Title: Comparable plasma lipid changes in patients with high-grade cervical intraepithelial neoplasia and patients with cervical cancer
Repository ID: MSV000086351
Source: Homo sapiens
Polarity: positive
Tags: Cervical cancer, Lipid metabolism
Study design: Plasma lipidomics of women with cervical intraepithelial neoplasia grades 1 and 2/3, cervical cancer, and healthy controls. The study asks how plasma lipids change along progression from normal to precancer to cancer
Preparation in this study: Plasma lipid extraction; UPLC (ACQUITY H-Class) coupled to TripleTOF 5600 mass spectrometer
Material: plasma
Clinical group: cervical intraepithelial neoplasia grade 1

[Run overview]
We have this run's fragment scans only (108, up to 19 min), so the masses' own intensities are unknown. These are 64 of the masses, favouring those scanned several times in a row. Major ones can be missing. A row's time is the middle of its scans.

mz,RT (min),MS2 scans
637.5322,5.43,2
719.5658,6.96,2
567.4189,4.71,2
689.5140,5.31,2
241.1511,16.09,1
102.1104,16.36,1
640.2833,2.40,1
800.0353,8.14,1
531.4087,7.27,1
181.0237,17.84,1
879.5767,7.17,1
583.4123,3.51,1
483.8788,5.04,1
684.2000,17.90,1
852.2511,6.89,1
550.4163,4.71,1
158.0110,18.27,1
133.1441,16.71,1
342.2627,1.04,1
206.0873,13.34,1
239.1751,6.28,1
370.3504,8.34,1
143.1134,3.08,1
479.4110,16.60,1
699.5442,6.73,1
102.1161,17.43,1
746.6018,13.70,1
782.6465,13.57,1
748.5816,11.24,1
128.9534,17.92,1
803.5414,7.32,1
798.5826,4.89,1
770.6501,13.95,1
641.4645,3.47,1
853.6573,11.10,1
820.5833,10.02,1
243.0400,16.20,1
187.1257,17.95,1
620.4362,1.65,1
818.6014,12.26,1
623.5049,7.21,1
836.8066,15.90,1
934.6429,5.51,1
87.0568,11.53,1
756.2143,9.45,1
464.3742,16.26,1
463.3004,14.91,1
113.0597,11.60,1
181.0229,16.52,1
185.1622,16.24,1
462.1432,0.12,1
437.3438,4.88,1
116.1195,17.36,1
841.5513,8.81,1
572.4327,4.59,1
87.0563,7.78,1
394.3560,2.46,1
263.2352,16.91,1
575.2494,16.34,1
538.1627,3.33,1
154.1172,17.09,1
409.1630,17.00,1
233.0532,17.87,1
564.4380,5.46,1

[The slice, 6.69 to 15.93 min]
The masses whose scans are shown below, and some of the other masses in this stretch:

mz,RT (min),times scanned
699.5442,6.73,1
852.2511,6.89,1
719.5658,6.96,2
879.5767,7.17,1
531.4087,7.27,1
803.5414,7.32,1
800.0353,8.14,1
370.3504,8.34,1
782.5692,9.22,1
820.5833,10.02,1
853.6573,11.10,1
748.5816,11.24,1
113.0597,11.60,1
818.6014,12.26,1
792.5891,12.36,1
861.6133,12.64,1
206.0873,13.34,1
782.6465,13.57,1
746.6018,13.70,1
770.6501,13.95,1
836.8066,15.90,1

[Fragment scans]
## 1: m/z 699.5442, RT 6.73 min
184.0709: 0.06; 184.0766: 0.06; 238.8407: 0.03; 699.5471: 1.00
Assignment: Best ion formula, uncertain: C39H76N2O6P+.

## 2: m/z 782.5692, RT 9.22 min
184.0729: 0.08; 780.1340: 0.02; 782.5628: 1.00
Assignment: C44H81NO8P+; most likely C44H80NO8P as [M+H]+. No structure assigned. Class: Glycerophospholipids.

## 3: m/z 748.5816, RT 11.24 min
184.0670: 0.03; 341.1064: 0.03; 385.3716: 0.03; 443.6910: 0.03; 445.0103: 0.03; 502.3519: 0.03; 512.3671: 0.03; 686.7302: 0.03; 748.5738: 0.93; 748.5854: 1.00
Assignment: Best ion formula, uncertain: C41H83NO8P+.

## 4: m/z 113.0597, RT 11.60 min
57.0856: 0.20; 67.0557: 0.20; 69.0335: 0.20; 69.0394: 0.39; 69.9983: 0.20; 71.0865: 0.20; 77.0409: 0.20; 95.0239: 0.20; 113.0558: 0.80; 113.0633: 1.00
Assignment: C6H9O2+; most likely C6H8O2 as [M+H]+. No structure assigned.

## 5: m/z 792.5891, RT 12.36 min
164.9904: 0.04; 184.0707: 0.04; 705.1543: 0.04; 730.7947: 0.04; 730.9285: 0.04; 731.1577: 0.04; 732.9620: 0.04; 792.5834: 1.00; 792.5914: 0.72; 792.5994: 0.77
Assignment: Best ion formula, uncertain: C46H83NO7P+.

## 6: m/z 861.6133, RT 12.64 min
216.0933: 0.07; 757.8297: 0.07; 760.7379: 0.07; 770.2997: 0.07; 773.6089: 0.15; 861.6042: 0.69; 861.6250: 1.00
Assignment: Best ion formula, uncertain: C49H86N2O8P+.

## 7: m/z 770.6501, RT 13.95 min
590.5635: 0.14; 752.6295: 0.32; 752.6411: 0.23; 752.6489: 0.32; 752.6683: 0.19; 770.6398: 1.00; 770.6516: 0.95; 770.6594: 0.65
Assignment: Losses from the precursor: H2O to 752.6411. Best ion formula, uncertain: C45H88NO8+.

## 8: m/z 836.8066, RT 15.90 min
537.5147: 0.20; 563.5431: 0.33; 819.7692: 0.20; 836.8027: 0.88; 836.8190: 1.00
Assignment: Composition C53H106NO5+; not identified further.

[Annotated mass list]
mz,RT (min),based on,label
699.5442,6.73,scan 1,tentatively C39H76N2O6P+
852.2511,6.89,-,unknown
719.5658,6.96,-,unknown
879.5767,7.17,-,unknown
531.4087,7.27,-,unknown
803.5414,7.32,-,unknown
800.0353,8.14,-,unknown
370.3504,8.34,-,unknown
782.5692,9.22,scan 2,probably C44H80NO8P [M+H]+
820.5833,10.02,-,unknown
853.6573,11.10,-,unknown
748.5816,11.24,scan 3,tentatively C41H83NO8P+
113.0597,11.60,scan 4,probably C6H8O2 [M+H]+
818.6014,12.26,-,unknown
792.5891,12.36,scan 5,tentatively C46H83NO7P+
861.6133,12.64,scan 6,tentatively C49H86N2O8P+
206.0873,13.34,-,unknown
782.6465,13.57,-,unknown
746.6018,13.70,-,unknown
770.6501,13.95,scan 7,tentatively C45H88NO8+
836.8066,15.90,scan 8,C53H106NO5+